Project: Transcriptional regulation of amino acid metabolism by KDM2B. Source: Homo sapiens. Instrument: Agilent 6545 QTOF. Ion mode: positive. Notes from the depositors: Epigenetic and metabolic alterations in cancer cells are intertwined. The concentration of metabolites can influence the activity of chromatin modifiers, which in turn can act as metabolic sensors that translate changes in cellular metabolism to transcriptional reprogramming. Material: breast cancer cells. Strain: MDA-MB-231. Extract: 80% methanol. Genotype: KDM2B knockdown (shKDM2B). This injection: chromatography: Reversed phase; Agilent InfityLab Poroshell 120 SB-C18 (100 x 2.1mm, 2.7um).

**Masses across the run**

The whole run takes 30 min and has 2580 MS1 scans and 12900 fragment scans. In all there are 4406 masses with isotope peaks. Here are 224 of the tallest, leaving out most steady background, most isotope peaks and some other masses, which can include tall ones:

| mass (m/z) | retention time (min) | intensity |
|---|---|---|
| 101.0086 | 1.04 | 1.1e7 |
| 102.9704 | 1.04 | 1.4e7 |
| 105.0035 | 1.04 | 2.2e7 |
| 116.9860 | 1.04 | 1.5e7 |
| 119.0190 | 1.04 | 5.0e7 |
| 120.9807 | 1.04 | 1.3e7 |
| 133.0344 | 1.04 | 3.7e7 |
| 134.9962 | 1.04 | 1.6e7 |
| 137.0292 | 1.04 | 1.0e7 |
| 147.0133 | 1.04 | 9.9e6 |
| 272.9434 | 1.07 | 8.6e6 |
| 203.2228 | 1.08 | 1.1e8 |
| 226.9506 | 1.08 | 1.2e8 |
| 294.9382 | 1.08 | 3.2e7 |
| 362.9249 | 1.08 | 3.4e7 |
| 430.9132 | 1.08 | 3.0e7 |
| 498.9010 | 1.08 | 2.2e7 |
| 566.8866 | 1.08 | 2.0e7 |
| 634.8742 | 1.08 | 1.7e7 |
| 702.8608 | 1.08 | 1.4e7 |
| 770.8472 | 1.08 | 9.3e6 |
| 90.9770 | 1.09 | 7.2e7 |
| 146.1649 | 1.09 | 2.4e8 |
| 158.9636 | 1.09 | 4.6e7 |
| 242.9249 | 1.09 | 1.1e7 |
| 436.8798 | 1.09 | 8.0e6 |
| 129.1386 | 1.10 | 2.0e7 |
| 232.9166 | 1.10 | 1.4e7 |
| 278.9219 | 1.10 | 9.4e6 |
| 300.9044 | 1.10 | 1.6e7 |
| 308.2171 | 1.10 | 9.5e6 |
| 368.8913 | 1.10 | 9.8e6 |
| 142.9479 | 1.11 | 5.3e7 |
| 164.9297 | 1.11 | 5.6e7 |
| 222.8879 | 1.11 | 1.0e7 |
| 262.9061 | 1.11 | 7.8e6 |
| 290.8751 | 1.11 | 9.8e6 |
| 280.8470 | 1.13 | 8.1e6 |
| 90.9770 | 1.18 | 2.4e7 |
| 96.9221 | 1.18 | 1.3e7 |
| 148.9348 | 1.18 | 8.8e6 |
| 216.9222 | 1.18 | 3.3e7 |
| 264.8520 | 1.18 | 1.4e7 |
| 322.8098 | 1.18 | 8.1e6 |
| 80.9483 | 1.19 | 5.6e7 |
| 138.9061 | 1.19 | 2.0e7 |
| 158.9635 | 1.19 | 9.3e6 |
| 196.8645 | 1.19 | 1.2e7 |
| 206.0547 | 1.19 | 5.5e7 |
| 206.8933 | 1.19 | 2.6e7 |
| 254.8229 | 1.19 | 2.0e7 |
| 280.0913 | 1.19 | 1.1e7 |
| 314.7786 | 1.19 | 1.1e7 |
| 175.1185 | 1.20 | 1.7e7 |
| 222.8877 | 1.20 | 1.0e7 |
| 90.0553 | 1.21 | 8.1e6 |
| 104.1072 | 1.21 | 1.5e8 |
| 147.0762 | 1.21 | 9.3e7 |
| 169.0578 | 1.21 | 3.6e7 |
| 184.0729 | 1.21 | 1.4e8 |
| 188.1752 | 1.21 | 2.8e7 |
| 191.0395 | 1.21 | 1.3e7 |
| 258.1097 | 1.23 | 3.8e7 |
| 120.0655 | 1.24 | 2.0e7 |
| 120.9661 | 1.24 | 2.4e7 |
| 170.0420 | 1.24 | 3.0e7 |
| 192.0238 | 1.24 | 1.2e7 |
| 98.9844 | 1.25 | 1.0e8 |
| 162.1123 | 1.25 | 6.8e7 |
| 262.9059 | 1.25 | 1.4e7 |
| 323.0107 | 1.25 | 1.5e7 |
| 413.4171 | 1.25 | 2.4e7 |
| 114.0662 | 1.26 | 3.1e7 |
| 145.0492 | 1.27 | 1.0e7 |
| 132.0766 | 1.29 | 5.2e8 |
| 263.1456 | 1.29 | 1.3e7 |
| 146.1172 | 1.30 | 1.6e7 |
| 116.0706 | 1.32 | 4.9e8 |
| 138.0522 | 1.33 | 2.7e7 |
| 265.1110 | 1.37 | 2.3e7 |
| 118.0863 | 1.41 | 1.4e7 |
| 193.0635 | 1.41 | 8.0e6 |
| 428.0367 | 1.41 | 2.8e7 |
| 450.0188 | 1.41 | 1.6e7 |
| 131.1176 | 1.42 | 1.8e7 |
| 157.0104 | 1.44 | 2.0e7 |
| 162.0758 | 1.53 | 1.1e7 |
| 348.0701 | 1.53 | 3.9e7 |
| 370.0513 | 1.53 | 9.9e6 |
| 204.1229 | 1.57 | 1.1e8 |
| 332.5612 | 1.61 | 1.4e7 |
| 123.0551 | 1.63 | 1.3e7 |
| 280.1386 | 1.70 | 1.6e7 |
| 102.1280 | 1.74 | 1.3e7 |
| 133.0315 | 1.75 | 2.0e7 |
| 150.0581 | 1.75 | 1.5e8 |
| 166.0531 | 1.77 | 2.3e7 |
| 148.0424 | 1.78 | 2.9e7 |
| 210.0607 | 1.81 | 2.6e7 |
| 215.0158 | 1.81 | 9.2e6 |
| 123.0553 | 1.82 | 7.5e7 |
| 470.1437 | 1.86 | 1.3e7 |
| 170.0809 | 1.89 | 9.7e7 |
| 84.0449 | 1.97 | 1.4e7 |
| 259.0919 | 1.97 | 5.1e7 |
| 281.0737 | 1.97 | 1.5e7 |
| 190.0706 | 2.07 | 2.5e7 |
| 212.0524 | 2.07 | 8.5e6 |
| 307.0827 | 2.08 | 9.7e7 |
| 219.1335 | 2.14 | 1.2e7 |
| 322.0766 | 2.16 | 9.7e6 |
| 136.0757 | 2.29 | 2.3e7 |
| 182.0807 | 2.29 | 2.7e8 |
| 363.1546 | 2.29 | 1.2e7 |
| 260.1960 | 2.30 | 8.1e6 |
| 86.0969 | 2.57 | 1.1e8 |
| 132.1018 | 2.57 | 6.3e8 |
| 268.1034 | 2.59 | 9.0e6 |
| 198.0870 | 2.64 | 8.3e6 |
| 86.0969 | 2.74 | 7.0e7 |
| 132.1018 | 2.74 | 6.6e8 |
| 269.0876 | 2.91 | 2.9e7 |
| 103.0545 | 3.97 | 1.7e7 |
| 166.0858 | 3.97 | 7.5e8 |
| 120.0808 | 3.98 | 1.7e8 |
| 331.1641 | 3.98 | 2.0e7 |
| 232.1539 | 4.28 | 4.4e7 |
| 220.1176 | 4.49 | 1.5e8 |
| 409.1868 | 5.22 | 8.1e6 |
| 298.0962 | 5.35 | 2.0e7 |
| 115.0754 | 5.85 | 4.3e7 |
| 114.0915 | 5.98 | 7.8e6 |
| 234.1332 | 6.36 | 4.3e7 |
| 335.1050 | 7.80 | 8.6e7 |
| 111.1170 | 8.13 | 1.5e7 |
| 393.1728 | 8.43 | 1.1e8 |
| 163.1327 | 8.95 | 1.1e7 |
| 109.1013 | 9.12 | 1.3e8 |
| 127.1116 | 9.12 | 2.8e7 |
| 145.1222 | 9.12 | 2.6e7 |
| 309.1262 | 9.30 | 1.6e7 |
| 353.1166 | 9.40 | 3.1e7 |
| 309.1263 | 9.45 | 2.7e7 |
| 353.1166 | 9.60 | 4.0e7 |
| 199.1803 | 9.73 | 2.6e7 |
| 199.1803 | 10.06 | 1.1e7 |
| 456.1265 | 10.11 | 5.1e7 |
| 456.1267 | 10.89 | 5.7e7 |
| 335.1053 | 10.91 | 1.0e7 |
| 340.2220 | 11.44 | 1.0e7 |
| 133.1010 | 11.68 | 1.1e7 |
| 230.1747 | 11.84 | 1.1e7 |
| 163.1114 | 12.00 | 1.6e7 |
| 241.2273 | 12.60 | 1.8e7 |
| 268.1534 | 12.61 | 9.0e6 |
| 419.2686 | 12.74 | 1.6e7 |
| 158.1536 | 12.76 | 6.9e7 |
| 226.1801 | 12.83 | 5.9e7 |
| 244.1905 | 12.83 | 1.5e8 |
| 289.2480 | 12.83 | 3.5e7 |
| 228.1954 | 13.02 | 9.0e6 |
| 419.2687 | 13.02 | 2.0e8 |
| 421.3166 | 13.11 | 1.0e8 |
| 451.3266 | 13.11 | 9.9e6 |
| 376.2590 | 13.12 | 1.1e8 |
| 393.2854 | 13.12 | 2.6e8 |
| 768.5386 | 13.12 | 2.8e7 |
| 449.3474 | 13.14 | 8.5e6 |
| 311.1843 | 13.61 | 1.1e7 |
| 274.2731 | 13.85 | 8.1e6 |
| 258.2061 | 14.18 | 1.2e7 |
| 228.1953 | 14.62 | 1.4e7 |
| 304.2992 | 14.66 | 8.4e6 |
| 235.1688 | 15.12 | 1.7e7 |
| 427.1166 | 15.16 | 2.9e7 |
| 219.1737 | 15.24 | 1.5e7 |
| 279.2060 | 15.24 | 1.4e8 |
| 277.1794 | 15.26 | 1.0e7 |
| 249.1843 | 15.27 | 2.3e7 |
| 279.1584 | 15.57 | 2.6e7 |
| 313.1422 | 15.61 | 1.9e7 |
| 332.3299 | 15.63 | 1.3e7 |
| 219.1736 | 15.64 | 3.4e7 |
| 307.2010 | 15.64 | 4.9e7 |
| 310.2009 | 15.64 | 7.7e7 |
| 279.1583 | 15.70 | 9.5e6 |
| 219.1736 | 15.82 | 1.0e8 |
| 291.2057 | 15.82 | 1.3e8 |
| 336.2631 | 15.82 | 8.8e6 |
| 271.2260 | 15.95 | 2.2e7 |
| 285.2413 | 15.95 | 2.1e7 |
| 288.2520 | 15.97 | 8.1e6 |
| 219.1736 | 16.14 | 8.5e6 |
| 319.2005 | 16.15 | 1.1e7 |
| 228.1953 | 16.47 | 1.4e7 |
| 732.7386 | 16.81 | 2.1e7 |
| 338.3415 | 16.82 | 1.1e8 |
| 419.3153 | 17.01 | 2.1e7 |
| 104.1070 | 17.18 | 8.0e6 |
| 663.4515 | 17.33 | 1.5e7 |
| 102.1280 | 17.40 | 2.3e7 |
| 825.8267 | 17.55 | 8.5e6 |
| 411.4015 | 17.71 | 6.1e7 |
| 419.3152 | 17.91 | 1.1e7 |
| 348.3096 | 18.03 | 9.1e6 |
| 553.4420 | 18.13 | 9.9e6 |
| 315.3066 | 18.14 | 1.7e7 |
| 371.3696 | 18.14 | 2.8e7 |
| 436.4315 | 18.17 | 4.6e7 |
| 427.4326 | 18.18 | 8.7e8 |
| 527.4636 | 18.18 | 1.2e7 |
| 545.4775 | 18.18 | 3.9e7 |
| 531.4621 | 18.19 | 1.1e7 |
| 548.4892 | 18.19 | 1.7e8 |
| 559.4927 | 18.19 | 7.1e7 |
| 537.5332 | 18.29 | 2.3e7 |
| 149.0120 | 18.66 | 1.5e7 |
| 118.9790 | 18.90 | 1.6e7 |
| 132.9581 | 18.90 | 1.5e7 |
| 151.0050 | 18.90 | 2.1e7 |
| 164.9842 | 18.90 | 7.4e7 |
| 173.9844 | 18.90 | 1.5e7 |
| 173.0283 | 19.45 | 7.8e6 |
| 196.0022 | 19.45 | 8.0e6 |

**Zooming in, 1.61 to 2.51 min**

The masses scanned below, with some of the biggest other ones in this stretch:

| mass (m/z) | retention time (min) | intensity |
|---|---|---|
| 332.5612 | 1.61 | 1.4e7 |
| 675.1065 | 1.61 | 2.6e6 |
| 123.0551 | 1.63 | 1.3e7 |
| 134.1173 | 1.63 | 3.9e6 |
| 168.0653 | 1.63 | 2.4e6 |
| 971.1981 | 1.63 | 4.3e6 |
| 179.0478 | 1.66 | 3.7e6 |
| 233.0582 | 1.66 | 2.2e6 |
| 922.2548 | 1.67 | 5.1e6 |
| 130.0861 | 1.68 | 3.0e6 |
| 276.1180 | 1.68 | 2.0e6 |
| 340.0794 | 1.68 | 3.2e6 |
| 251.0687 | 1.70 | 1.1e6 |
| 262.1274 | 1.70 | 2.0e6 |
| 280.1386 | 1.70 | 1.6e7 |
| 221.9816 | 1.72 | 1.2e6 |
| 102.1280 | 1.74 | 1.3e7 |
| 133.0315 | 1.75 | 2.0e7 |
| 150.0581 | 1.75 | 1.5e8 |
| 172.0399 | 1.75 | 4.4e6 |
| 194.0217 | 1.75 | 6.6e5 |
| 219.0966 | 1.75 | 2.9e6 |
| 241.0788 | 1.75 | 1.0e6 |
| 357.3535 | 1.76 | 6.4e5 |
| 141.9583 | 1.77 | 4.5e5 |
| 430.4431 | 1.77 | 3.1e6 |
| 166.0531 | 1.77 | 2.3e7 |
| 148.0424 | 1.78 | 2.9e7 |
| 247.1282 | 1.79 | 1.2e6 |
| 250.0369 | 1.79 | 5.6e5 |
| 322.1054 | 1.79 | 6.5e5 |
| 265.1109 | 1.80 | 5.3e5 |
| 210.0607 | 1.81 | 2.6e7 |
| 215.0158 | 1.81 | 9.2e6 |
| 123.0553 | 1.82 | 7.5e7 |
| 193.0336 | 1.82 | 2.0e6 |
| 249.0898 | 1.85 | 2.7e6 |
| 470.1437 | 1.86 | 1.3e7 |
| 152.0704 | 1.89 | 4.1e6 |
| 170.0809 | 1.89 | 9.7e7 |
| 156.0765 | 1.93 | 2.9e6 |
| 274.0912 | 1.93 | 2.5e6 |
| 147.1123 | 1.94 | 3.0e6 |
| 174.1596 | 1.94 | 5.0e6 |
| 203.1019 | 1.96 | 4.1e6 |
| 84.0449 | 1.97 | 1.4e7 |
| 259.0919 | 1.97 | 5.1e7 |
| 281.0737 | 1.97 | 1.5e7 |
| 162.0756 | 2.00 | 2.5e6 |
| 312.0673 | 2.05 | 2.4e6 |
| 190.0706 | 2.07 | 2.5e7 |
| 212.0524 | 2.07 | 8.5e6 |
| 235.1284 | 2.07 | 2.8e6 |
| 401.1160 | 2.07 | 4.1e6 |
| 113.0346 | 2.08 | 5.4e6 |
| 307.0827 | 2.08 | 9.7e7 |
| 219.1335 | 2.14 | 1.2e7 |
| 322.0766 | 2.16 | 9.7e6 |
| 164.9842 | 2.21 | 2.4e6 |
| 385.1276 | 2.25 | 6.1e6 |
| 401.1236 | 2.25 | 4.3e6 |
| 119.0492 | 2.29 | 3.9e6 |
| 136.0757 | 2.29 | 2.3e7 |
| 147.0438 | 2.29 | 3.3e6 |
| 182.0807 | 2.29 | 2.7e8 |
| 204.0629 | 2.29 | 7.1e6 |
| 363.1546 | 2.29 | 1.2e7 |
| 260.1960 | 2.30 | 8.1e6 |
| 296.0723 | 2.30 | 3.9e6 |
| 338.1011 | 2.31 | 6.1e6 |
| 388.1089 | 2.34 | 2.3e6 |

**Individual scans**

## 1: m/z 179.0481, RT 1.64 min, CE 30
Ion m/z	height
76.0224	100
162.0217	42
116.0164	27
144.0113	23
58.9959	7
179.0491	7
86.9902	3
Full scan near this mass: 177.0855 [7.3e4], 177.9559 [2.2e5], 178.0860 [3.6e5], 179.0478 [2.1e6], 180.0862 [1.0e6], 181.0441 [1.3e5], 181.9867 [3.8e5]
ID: Neutral formula C5H10N2O3S ([M+H]+); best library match Cys-gly, SMILES NC(CS)C(O)=NCC(=O)O. Class: Organic acids and derivatives > Carboxylic acids and derivatives.
Fragment ions:
m/z 179.0491 precursor
m/z 162.0217 C5H8NO3S+ (NH3 lost)
m/z 144.0113 C5H6NO2S+ (H2O + NH3 lost)
m/z 116.0164 C4H6NOS+ (CH5NO2 lost)
m/z 86.9902 C3H3OS+ (C2H8N2O2 lost)
m/z 76.0224 C2H6NS+ (C3H5NO3 lost)
m/z 58.9959 C2H3S+ (C3H8N2O3 lost)

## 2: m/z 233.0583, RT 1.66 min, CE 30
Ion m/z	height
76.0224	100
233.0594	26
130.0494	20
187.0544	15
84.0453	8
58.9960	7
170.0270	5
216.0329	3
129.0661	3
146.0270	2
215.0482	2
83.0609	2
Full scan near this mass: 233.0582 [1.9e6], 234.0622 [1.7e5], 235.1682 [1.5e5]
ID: Composition C8H13N2O4S+; not identified further. Confidence 1.00. Class: Carboxylic acids and derivatives.
Fragment ions:
m/z 233.0594 precursor
m/z 187.0544 C7H11N2O2S+ (CH2O2 lost)
m/z 170.0270 C7H8NO2S+ (CH5NO2 lost)
m/z 130.0494 C5H8NO3+ (C3H5NOS lost)
m/z 84.0453 C4H6NO+ (C4H7NO3S lost)
m/z 76.0224 C2H6NS+ (C6H7NO4 lost)
m/z 58.9960 C2H3S+ (C6H10N2O4 lost)

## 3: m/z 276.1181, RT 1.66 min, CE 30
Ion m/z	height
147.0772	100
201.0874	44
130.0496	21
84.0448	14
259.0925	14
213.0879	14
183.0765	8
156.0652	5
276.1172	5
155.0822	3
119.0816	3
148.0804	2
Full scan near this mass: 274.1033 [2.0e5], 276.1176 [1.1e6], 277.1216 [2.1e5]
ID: Composition C10H18N3O6+; not identified further. Confidence 1.00. Class: Carboxylic acids and derivatives.
Fragment ions:
m/z 276.1172 precursor
m/z 259.0925 C10H15N2O6+ (NH3 lost)
m/z 213.0879 C9H13N2O4+ (CH5NO2 lost)
m/z 201.0874 C8H13N2O4+ (C2H5NO2 lost)
m/z 183.0765 C8H11N2O3+ (C2H7NO3 lost)
m/z 156.0652 C7H10NO3+ (C3H8N2O3 lost)
m/z 147.0772 C5H11N2O3+ (C5H7NO3 lost)
m/z 130.0496 C5H8NO3+ (C5H10N2O3 lost)
m/z 84.0448 C4H6NO+ (C6H12N2O5 lost)

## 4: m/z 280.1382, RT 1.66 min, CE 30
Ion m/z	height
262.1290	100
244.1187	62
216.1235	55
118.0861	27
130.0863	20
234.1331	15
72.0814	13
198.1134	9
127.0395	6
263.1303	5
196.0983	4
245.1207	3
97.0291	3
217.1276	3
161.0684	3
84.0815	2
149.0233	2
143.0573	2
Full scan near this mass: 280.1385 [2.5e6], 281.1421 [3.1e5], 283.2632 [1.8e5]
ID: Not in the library, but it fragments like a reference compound (CC(C)CC(NC(C=O)C(O)C(O)C(O)CO)C(=O)O) offset by -14.0157 = -CH2. That gives C11H21NO7 ([M+H]+). The link is tentative.
Fragment ions:
m/z 262.1290 C11H20NO6+ (H2O lost)
m/z 244.1187 C11H18NO5+ (2 H2O lost)
m/z 216.1235 C10H18NO4+ (CH2O2 + H2O lost)
m/z 198.1134 C10H16NO3+
m/z 196.0983 C10H14NO3+
m/z 127.0395 C6H7O3+
m/z 118.0861 C5H12NO2+ (C6H10O5 lost)
m/z 97.0291 C5H5O2+
m/z 72.0814 C4H10N+

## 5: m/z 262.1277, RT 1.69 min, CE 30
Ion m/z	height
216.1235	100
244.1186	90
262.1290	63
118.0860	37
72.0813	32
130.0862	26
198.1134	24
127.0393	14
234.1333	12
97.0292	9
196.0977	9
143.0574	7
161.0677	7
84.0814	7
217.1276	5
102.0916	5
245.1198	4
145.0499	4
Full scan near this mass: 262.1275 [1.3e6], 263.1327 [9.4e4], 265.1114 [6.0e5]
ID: Comes out with scan 4, and together they fit one molecule, C11H21NO7, as [M+H]+ there and [M+H-H2O]+ here. So this ion is probably C11H20NO6+.
Fragment ions:
m/z 262.1290 precursor
m/z 244.1186 C11H18NO5+ (H2O lost)
m/z 216.1235 C10H18NO4+ (CH2O2 lost)
m/z 198.1134 C10H16NO3+ (CH2O2 + H2O lost)
m/z 196.0977 C10H14NO3+
m/z 145.0499 C6H9O4+ (C5H11NO2 lost)
m/z 130.0862 C6H12NO2+ (C5H8O4 lost)
m/z 127.0393 C6H7O3+ (C5H13NO3 lost)
m/z 118.0860 C5H12NO2+ (C6H8O4 lost)
m/z 102.0916 C5H12NO+ (C6H8O5 lost)
m/z 97.0292 C5H5O2+ (C6H15NO4 lost)
m/z 84.0814 C5H10N+ (C6H10O6 lost)
m/z 72.0813 C4H10N+ (C7H10O6 lost)
Structure candidates for C11H21NO7 [M+H-H2O]+, most likely first:
N-(1-Deoxy-1-fructosyl)valine, CC(C)C(NCC1(O)OC(CO)C(O)C1O)C(=O)O, p=15%
CC(C)C(NCC(=O)C(O)C(O)C(O)CO)C(=O)O, p=10%
N-(1-deoxy-fructopyranos-1-yl)-valine betaine, CC(C)C(NCC1(O)OCC(O)C(O)C1O)C(=O)O, p=4%
other, p=71%

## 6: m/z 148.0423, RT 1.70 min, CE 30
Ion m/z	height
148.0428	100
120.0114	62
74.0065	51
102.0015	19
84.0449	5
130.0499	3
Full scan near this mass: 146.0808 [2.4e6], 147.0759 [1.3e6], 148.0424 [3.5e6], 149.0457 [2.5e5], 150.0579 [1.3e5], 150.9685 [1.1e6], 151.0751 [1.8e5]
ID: Composition C5H10NO2S+; not identified further. Confidence 0.94. Class: Carboxylic acids and derivatives.
Fragment ions:
m/z 148.0428 precursor
m/z 120.0114 C3H6NO2S+ (C2H4 lost)
m/z 102.0015 C3H4NOS+ (C2H6O lost)
m/z 84.0449 C4H6NO+ (CH4OS lost)
m/z 74.0065 C2H4NS+ (C3H6O2 lost)

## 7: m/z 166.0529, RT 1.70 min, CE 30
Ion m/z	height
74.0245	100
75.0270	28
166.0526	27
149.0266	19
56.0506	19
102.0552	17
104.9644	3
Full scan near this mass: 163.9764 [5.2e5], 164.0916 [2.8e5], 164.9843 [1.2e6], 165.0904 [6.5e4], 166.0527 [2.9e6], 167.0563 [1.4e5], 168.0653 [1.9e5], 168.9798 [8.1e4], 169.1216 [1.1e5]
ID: Neutral formula C5H11NO3S ([M+H]+); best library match Methionine sulfoxide, SMILES CS(=O)CCC(N)C(=O)O. Regioisomers cannot be ruled out by MS2.
Fragment ions:
m/z 166.0526 precursor
m/z 149.0266 C5H9O3S+ (NH3 lost)
m/z 102.0552 C4H8NO2+ (CH4OS lost)
m/z 74.0245 C2H4NO2+ (C3H8OS lost)
m/z 56.0506 C3H6N+ (C2H6O3S lost)

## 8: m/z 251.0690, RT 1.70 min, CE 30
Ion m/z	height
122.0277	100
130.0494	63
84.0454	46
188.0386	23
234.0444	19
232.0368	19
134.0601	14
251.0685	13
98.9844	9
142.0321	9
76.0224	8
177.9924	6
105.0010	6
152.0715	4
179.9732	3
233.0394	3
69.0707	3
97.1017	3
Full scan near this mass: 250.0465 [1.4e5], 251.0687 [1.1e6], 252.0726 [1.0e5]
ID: gamma-Glutamylcysteine, C8H14N2O5S, [M+H]+, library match (level 2). SMILES C(S)C(NC(=O)CCC(N)C(=O)O)C(=O)O Regioisomers cannot be ruled out by MS2. (Organic acids and derivatives / Carboxylic acids and derivatives).
Fragment ions:
m/z 251.0685 precursor
m/z 234.0444 C8H12NO5S+ (NH3 lost)
m/z 188.0386 C7H10NO3S+ (CH5NO2 lost)
m/z 142.0321 C6H8NOS+ (C2H7NO4 lost)
m/z 130.0494 C5H8NO3+ (C3H7NO2S lost)
m/z 122.0277 C3H8NO2S+ (C5H7NO3 lost)
m/z 105.0010 C3H5O2S+ (C5H10N2O3 lost)
m/z 84.0454 C4H6NO+ (C4H9NO4S lost)
m/z 76.0224 C2H6NS+ (C6H9NO5 lost)

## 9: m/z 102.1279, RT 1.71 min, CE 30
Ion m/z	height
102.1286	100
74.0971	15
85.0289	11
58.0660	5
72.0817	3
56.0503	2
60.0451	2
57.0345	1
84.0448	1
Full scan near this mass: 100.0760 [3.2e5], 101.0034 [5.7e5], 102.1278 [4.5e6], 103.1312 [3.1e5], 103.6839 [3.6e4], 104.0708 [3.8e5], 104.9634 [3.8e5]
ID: Ion C6H16N+, likely [M+H]+ of C6H15N; structure open. Confidence 0.98. Class: Organonitrogen compounds.
Fragment ions:
m/z 102.1286 precursor
m/z 74.0971 C4H12N+ (C2H4 lost)
m/z 72.0817 C4H10N+ (C2H6 lost)
m/z 58.0660 C3H8N+ (C3H8 lost)
Structure candidates for C6H15N [M+H]+, most likely first:
Triethylamine, CCN(CC)CC, p=52%
hexylamine, CCCCCCN, p=5%
other, p=43%

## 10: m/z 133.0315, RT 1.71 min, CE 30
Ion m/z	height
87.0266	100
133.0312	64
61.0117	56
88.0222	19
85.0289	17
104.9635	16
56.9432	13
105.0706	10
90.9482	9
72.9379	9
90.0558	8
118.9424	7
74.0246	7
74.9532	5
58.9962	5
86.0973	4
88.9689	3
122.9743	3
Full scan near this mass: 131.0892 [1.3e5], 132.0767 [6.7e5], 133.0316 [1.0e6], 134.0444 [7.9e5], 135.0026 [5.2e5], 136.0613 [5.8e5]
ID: Composition C5H9O2S+; not identified further. Confidence 0.97.
Fragment ions:
m/z 133.0312 precursor
m/z 87.0266 C4H7S+ (CH2O2 lost)
m/z 85.0289 C4H5O2+ (CH4S lost)
m/z 61.0117 C2H5S+ (C3H4O2 lost)
m/z 58.9962 C2H3S+ (C3H6O2 lost)

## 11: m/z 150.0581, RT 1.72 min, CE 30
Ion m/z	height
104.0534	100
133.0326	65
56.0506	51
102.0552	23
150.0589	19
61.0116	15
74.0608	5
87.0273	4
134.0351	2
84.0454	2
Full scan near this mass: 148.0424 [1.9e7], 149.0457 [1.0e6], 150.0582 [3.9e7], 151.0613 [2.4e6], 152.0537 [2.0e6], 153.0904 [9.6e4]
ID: Methionine, C5H11NO2S, [M+H]+, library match (level 2). SMILES CSCCC(N)C(=O)O.
Fragment ions:
m/z 150.0589 precursor
m/z 133.0326 C5H9O2S+ (NH3 lost)
m/z 104.0534 C4H10NS+ (CH2O2 lost)
m/z 102.0552 C4H8NO2+ (CH4S lost)
m/z 87.0273 C4H7S+ (CH5NO2 lost)
m/z 84.0454 C4H6NO+
m/z 74.0608 C3H8NO+ (C2H4OS lost)
m/z 61.0116 C2H5S+ (C3H7NO2 lost)
m/z 56.0506 C3H6N+ (C2H6O2S lost)

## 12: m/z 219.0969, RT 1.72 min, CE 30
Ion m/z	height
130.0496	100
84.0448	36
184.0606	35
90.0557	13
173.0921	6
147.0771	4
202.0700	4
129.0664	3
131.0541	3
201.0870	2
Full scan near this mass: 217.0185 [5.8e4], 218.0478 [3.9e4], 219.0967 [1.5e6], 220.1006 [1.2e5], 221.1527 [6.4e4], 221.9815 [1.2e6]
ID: Ion C8H15N2O5+, likely [M+H]+ of C8H14N2O5; structure open. Confidence 0.98. Class: Carboxylic acids and derivatives.
Fragment ions:
m/z 184.0606 C8H10NO4+ (H2O + NH3 lost)
m/z 173.0921 C7H13N2O3+ (CH2O2 lost)
m/z 147.0771 C5H11N2O3+ (C3H4O2 lost)
m/z 130.0496 C5H8NO3+ (C3H7NO2 lost)
m/z 90.0557 C3H8NO2+ (C5H7NO3 lost)
m/z 84.0448 C4H6NO+ (C4H9NO4 lost)
Structure candidates for C8H14N2O5 [M+H]+, most likely first:
N-lactoylglutamine, CC(O)C(=O)NC(CCC(N)=O)C(=O)O, p=49%
other, p=51%

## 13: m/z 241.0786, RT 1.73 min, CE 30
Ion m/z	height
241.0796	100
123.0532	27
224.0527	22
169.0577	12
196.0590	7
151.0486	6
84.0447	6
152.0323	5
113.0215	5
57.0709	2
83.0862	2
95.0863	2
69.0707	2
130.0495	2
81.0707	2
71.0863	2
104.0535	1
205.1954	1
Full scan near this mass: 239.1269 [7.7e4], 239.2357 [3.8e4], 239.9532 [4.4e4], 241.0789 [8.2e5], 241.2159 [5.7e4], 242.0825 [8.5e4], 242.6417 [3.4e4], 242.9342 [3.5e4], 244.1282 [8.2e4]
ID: Comes out with scan 12, and together they fit one molecule, C8H14N2O5, as [M+H]+ there and [M+Na]+ here. [M+Na]+ of C8H14N2O5; best candidate, uncertain: N-lactoylglutamine, CC(O)C(=O)NC(CCC(N)=O)C(=O)O. Confidence 0.66. Class: Carboxylic acids and derivatives.
Fragment ions:
m/z 241.0796 precursor
m/z 224.0527 C8H11NNaO5+ (NH3 lost)
m/z 196.0590 C7H11NNaO4+ (CH3NO lost)
m/z 152.0323 C5H7NNaO3+ (C3H7NO2 lost)
m/z 151.0486 C5H8N2NaO2+ (C3H6O3 lost)
m/z 130.0495 C5H8NO3+ (C3H6NNaO2 lost)
m/z 123.0532 C4H8N2NaO+ (C4H6O4 lost)
m/z 113.0215 C3H6NaO3+ (C5H8N2O2 lost)
m/z 95.0863 C7H11+ (CH3N2NaO5 lost)
m/z 84.0447 C4H6NO+ (C4H8NNaO4 lost)
m/z 83.0862 C6H11+ (C2H3N2NaO5 lost)
m/z 81.0707 C6H9+ (C2H5N2NaO5 lost)
m/z 71.0863 C5H11+ (C3H3N2NaO5 lost)
m/z 69.0707 C5H9+ (C3H5N2NaO5 lost)
m/z 57.0709 C4H9+ (C4H5N2NaO5 lost)
Structure candidates for C8H14N2O5 [M+Na]+, most likely first:
N-lactoylglutamine, CC(O)C(=O)NC(CCC(N)=O)C(=O)O, p=66%
other, p=34%

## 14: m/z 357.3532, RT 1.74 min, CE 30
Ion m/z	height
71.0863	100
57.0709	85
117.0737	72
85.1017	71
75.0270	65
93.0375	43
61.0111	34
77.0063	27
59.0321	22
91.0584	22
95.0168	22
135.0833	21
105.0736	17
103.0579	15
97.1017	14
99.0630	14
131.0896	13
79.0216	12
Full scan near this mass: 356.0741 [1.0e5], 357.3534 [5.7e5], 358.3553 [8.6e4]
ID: Low-mass fragments fit 97.1017 C7H13+, 85.1017 C6H13+, 71.0863 C5H11+. No confident formula. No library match.

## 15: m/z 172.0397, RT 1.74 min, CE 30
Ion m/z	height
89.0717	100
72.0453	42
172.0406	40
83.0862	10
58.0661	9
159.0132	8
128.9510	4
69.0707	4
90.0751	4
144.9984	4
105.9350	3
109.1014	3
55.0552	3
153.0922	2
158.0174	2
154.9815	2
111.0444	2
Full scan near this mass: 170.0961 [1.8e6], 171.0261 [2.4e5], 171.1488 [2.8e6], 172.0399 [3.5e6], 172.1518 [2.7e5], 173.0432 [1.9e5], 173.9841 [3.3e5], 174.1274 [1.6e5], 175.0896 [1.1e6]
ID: Comes out with scan 11, and together they fit one molecule, C5H11NO2S, as [M+H]+ there and [M+Na]+ here. The ion is then C5H11NNaO2S+.

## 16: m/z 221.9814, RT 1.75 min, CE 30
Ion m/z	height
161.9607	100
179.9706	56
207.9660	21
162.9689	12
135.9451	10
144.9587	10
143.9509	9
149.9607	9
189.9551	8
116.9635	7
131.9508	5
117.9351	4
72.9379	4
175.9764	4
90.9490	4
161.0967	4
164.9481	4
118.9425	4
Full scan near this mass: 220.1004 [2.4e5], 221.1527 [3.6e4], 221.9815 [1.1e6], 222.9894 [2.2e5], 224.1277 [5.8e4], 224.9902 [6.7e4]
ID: Reads as inorganic or metal-containing ion. Confidence 0.80.

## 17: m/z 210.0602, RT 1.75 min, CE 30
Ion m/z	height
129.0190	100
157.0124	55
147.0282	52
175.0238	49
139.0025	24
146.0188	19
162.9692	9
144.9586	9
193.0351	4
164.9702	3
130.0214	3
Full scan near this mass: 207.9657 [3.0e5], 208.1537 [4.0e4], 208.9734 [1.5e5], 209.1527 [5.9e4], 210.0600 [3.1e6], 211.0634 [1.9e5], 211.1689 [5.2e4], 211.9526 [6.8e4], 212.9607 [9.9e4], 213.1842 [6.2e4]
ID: Neutral formula C6H8O7 ([M+NH4]+); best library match Citric acid, SMILES O=C(O)CC(O)(CC(=O)O)C(=O)O.
Fragment ions:
m/z 193.0351 C6H9O7+ (NH3 lost)
m/z 175.0238 C6H7O6+ (H2O + NH3 lost)
m/z 129.0190 C5H5O4+

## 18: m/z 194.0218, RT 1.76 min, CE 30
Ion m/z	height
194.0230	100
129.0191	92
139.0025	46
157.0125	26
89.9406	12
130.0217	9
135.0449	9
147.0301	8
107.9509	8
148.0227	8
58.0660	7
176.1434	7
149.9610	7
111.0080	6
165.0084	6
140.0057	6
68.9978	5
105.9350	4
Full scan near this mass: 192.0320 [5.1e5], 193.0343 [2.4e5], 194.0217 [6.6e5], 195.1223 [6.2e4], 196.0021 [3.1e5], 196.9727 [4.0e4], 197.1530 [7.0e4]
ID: Elutes with scan 11, and the two masses fit one molecule, C5H11NO2S, as [M+H]+ there and [M+2Na-H]+ here. Without that clue: Low-mass fragments fit 129.0191 C5H5O4+, 111.0080 C5H3O3+. No confident formula. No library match.

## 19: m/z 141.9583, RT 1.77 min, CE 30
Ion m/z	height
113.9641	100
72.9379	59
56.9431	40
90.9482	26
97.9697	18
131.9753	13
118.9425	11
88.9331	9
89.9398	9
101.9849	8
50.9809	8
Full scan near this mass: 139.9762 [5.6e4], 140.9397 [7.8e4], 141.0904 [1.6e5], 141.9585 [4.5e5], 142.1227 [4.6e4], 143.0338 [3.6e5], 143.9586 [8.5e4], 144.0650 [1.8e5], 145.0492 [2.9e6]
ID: Reads as inorganic or metal-containing ion. Confidence 0.80.

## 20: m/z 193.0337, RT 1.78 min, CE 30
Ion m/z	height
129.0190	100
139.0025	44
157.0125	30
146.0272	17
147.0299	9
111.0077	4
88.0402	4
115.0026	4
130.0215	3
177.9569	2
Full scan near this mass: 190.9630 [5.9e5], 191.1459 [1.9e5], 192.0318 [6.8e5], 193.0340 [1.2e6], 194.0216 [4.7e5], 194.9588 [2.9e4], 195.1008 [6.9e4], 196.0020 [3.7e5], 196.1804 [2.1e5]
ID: Comes out with scan 17, and together they fit one molecule, C6H8O7, as [M+NH4]+ there and [M+H]+ here. Level 2: Citric acid | C6H8O7 | [M+H]+ | O=C(O)C(O)(CC(=O)O)CC(=O)O Isomers are not excluded.
Fragment ions:
m/z 147.0299 C5H7O5+ (CH2O2 lost)
m/z 129.0190 C5H5O4+ (CH2O2 + H2O lost)
m/z 115.0026 C4H3O4+ (C2H6O3 lost)
m/z 111.0077 C5H3O3+

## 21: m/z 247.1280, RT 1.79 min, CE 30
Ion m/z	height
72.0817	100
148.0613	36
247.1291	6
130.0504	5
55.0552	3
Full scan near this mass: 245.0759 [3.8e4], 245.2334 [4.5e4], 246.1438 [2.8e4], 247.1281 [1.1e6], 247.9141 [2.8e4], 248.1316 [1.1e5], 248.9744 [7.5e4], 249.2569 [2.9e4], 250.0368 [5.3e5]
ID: [M+H]+, C10H18N2O5, CC(C)C(N)C(=O)NC(CCC(=O)O)C(=O)O, Val-Glu [level 2]. (Organic acids and derivatives / Carboxylic acids and derivatives).
Fragment ions:
m/z 247.1291 precursor
m/z 148.0613 C5H10NO4+ (C5H9NO lost)
m/z 130.0504 C5H8NO3+ (C5H11NO2 lost)
m/z 72.0817 C4H10N+ valine immonium
m/z 55.0552 C4H7+ (C6H12N2O5 lost)

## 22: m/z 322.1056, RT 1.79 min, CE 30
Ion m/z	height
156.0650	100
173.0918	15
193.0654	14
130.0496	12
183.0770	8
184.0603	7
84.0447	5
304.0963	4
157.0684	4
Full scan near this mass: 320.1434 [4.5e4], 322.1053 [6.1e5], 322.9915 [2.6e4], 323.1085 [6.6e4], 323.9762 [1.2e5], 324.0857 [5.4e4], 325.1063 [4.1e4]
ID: Ion C11H20N3O6S+, likely [M+H]+ of C11H19N3O6S; structure open.

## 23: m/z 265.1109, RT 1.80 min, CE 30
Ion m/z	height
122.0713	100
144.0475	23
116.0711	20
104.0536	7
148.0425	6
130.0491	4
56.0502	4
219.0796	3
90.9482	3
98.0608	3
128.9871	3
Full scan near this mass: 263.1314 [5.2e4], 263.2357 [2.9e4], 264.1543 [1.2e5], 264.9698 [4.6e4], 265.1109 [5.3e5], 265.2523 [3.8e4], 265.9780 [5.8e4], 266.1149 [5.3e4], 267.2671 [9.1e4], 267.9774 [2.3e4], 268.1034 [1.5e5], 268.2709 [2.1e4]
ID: Composition C12H17N4OS+; not identified further. Confidence 0.94. Class: Diazines.
Fragment ions:
m/z 144.0475 C6H10NOS+ (C6H7N3 lost)
m/z 122.0713 C6H8N3+ (C6H9NOS lost)
m/z 104.0536 C4H10NS+ (C8H7N3O lost)

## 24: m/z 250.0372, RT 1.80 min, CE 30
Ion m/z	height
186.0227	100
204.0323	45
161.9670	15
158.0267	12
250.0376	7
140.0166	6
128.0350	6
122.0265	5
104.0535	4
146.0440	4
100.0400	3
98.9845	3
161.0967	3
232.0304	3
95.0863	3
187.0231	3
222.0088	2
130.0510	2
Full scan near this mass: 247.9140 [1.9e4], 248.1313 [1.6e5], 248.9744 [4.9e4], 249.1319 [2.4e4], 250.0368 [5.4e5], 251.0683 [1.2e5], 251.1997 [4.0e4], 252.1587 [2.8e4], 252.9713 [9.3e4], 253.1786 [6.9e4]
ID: Ion C8H12NO6S+, likely [M+H]+ of C8H11NO6S; structure open. Confidence 0.83. Class: Carboxylic acids and derivatives.
Fragment ions:
m/z 250.0376 precursor
m/z 204.0323 C7H10NO4S+ (CH2O2 lost)
m/z 186.0227 C7H8NO3S+ (CH2O2 + H2O lost)
m/z 158.0267 C6H8NO2S+ (C2H4O4 lost)
m/z 140.0166 C6H6NOS+ (C2H6O5 lost)
m/z 128.0350 C5H6NO3+ (C3H6O3S lost)
m/z 122.0265 C3H8NO2S+ (C5H4O4 lost)
m/z 104.0535 C4H10NS+ (C4H2O6 lost)
Structure candidates for C8H11NO6S [M+H]+, most likely first:
2-(2-carboxyethyl)-1,3-thiazolidine-2,4-dicarboxylic acid, O=C(O)CCC1(C(=O)O)NC(C(=O)O)CS1, p=37%
other, p=63%

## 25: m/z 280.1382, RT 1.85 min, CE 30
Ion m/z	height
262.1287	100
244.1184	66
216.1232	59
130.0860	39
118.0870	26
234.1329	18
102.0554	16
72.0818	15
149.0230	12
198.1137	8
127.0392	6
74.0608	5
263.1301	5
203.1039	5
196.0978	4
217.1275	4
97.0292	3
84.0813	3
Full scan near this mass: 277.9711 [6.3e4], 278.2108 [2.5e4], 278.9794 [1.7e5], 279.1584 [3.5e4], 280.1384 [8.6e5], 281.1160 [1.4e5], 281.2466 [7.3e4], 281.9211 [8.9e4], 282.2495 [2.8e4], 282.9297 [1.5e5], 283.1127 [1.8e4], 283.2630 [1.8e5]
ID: Ion C11H22NO7+, likely [M+H]+ of C11H21NO7; structure open. Confidence 0.97.
Fragment ions:
m/z 262.1287 C11H20NO6+ (H2O lost)
m/z 244.1184 C11H18NO5+ (2 H2O lost)
m/z 216.1232 C10H18NO4+ (CH2O2 + H2O lost)
m/z 198.1137 C10H16NO3+
m/z 149.0230 C8H5O3+
m/z 130.0860 C6H12NO2+ (C5H10O5 lost)
m/z 127.0392 C6H7O3+
m/z 118.0870 C5H12NO2+ (C6H10O5 lost)
m/z 102.0554 C4H8NO2+ (C7H14O5 lost)
m/z 74.0608 C3H8NO+
m/z 72.0818 C4H10N+
Structure candidates for C11H21NO7 [M+H]+, most likely first:
N-(1-Deoxy-1-fructosyl)valine, CC(C)C(NCC1(O)OC(CO)C(O)C1O)C(=O)O, p=15%
CC(C)C(NCC(=O)C(O)C(O)C(O)CO)C(=O)O, p=8%
N-(1-deoxy-fructopyranos-1-yl)-valine betaine, CC(C)C(NCC1(O)OCC(O)C(O)C1O)C(=O)O, p=7%
other, p=70%

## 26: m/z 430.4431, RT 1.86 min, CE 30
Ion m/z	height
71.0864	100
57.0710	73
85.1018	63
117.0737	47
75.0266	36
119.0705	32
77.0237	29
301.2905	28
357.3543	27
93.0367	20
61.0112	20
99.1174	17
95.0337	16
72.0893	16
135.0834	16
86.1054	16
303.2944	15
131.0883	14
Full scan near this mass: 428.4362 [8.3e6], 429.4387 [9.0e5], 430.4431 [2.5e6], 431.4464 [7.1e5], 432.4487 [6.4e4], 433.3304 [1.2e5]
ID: Low-mass fragments fit 119.0705 C5H11O3+, 99.1174 C7H15+, 85.1018 C6H13+, 77.0237 C2H5O3+, 71.0864 C5H11+. No confident formula. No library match.

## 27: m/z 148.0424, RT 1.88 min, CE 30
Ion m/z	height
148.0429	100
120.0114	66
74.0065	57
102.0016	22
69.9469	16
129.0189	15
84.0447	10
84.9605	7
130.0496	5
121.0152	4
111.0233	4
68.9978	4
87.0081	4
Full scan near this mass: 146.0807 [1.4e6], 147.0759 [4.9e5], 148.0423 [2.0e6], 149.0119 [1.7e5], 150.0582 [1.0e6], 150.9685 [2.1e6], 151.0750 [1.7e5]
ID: Composition C5H10NO2S+; not identified further. Confidence 0.99. Class: Carboxylic acids and derivatives.
Fragment ions:
m/z 148.0429 precursor
m/z 120.0114 C3H6NO2S+ (C2H4 lost)
m/z 102.0016 C3H4NOS+ (C2H6O lost)
m/z 84.0447 C4H6NO+ (CH4OS lost)
m/z 74.0065 C2H4NS+ (C3H6O2 lost)
m/z 68.9978 C3HO2+
Structure candidates for C5H9NO2S [M+H]+, most likely first:
ethyl 2-(methylamino)-2-sulfanylideneacetate, CCOC(=O)C(=S)NC, p=13%
other, p=87%

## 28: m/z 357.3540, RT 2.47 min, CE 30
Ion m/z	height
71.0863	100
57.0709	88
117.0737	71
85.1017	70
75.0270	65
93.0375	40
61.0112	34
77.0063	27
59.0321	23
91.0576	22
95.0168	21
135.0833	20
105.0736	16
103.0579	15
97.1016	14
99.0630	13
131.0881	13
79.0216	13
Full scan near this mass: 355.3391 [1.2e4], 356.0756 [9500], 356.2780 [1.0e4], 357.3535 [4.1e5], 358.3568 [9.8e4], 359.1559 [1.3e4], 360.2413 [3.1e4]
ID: Low-mass fragments fit 97.1016 C7H13+, 85.1017 C6H13+, 71.0863 C5H11+. No confident formula. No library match.

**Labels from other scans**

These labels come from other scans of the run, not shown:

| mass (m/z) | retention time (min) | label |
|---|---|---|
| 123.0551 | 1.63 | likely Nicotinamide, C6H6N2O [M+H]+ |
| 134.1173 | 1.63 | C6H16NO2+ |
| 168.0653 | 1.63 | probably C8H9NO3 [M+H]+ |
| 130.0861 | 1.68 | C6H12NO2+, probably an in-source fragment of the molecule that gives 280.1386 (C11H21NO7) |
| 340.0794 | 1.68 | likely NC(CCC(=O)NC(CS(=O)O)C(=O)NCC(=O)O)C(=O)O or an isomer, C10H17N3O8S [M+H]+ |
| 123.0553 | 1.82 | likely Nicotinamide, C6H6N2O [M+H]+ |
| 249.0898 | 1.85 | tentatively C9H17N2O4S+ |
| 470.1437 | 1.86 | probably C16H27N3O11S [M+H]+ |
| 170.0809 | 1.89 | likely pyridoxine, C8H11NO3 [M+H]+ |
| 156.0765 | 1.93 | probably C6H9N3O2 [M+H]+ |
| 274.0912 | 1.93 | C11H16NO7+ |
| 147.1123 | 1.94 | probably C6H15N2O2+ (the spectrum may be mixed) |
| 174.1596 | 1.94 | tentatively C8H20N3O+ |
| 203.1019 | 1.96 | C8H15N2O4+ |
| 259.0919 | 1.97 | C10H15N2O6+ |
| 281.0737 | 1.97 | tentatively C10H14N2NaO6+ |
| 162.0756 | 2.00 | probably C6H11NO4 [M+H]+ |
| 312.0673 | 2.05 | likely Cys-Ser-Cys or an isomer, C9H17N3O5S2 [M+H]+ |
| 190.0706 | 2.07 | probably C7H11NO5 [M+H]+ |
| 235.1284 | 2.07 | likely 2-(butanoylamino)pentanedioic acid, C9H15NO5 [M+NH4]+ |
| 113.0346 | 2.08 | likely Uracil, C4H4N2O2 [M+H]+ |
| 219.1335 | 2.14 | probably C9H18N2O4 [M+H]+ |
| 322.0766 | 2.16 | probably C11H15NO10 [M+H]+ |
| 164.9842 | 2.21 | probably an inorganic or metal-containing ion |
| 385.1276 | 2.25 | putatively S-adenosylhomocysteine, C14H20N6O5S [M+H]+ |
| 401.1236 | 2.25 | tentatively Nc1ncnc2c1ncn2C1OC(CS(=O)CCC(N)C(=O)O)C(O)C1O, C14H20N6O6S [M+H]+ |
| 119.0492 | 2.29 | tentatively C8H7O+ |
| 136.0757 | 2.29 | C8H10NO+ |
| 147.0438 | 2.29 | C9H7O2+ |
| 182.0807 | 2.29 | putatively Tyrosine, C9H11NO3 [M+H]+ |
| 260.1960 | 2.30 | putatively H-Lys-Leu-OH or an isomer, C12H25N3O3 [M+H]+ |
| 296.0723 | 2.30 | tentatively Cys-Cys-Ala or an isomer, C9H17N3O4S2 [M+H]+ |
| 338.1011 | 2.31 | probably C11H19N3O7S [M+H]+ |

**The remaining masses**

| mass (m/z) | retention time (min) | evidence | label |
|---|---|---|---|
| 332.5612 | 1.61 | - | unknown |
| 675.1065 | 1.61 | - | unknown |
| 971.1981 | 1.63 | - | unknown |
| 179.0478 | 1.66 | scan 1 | putatively Cys-gly, C5H10N2O3S [M+H]+ |
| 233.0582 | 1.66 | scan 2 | C8H13N2O4S+ |
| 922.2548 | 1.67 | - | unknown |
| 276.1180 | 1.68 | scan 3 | C10H18N3O6+ |
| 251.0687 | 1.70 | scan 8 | putatively gamma-Glutamylcysteine, C8H14N2O5S [M+H]+ |
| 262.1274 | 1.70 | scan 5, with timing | probably [M+H-H2O]+ of the molecule that gives 280.1386 (C11H21NO7) |
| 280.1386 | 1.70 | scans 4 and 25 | probably C11H21NO7 [M+H]+ |
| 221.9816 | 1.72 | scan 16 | probably an inorganic or metal-containing ion |
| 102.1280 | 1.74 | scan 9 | probably C6H15N [M+H]+ |
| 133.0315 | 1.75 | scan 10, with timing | probably [M+H-NH3]+ of the molecule that gives 150.0581 (putatively Methionine) |
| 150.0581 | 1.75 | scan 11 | putatively Methionine, C5H11NO2S [M+H]+ |
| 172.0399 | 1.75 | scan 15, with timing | probably [M+Na]+ of the molecule that gives 150.0581 (putatively Methionine) |
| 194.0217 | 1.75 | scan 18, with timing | probably [M+2Na-H]+ of the molecule that gives 150.0581 (putatively Methionine) |
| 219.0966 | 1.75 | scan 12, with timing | probably [M+H]+ of the molecule that gives 241.0788 (tentatively N-lactoylglutamine) |
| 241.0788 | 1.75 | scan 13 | tentatively N-lactoylglutamine, C8H14N2O5 [M+Na]+ |
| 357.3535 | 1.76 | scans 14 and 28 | unknown |
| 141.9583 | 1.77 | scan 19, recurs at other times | probably an inorganic or metal-containing ion (perhaps background, or a peak's tail) |
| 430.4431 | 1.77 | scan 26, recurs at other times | unknown (perhaps background, or a peak's tail) |
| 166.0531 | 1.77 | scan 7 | putatively Methionine sulfoxide, C5H11NO3S [M+H]+ |
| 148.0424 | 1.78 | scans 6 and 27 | C5H10NO2S+ |
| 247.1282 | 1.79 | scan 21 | putatively Val-Glu, C10H18N2O5 [M+H]+ |
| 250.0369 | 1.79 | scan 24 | probably C8H11NO6S [M+H]+ |
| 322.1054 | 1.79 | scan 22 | probably C11H19N3O6S [M+H]+ |
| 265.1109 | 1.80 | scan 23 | C12H17N4OS+ |
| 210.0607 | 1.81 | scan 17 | putatively Citric acid, C6H8O7 [M+NH4]+ |
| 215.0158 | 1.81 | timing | probably [M+Na]+ of the molecule that gives 210.0607 (putatively Citric acid) |
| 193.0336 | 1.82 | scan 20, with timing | probably [M+H]+ of the molecule that gives 210.0607 (putatively Citric acid) |
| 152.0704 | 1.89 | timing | probably [M+H-H2O]+ of the molecule that gives 170.0809 (likely pyridoxine) |
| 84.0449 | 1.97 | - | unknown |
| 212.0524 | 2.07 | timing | probably [M+Na]+ of the molecule that gives 190.0706 (C7H11NO5) |
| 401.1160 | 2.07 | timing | probably [2M+Na]+ of the molecule that gives 190.0706 (C7H11NO5) |
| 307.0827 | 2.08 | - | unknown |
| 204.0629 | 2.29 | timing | probably [M+Na]+ of the molecule that gives 182.0807 (putatively Tyrosine) |
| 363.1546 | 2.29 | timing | probably [2M+H]+ of the molecule that gives 182.0807 (putatively Tyrosine) |
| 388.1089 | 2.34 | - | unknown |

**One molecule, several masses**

- At 1.70 min, 3 masses probably come from one molecule, C11H21NO7: 280.1386 [M+H]+, 262.1274 [M+H-H2O]+ and 130.0861 fragment.
- At 1.75 min, 4 masses probably come from one molecule, putatively Methionine (C5H11NO2S): 150.0581 [M+H]+, 172.0399 [M+Na]+, 194.0217 [M+2Na-H]+ and 133.0315 [M+H-NH3]+.
- At 1.75 min, 2 masses probably come from one molecule, tentatively N-lactoylglutamine (C8H14N2O5): 241.0788 [M+Na]+ and 219.0966 [M+H]+.
- At 1.81 min, 3 masses probably come from one molecule, putatively Citric acid (C6H8O7): 210.0607 [M+NH4]+, 193.0336 [M+H]+ and 215.0158 [M+Na]+.
- At 1.89 min, 2 masses probably come from one molecule, likely pyridoxine (C8H11NO3): 170.0809 [M+H]+ and 152.0704 [M+H-H2O]+.
- At 2.07 min, 3 masses probably come from one molecule, C7H11NO5: 190.0706 [M+H]+, 212.0524 [M+Na]+ and 401.1160 [2M+Na]+.
- At 2.29 min, 3 masses probably come from one molecule, putatively Tyrosine (C9H11NO3): 182.0807 [M+H]+, 204.0629 [M+Na]+ and 363.1546 [2M+H]+.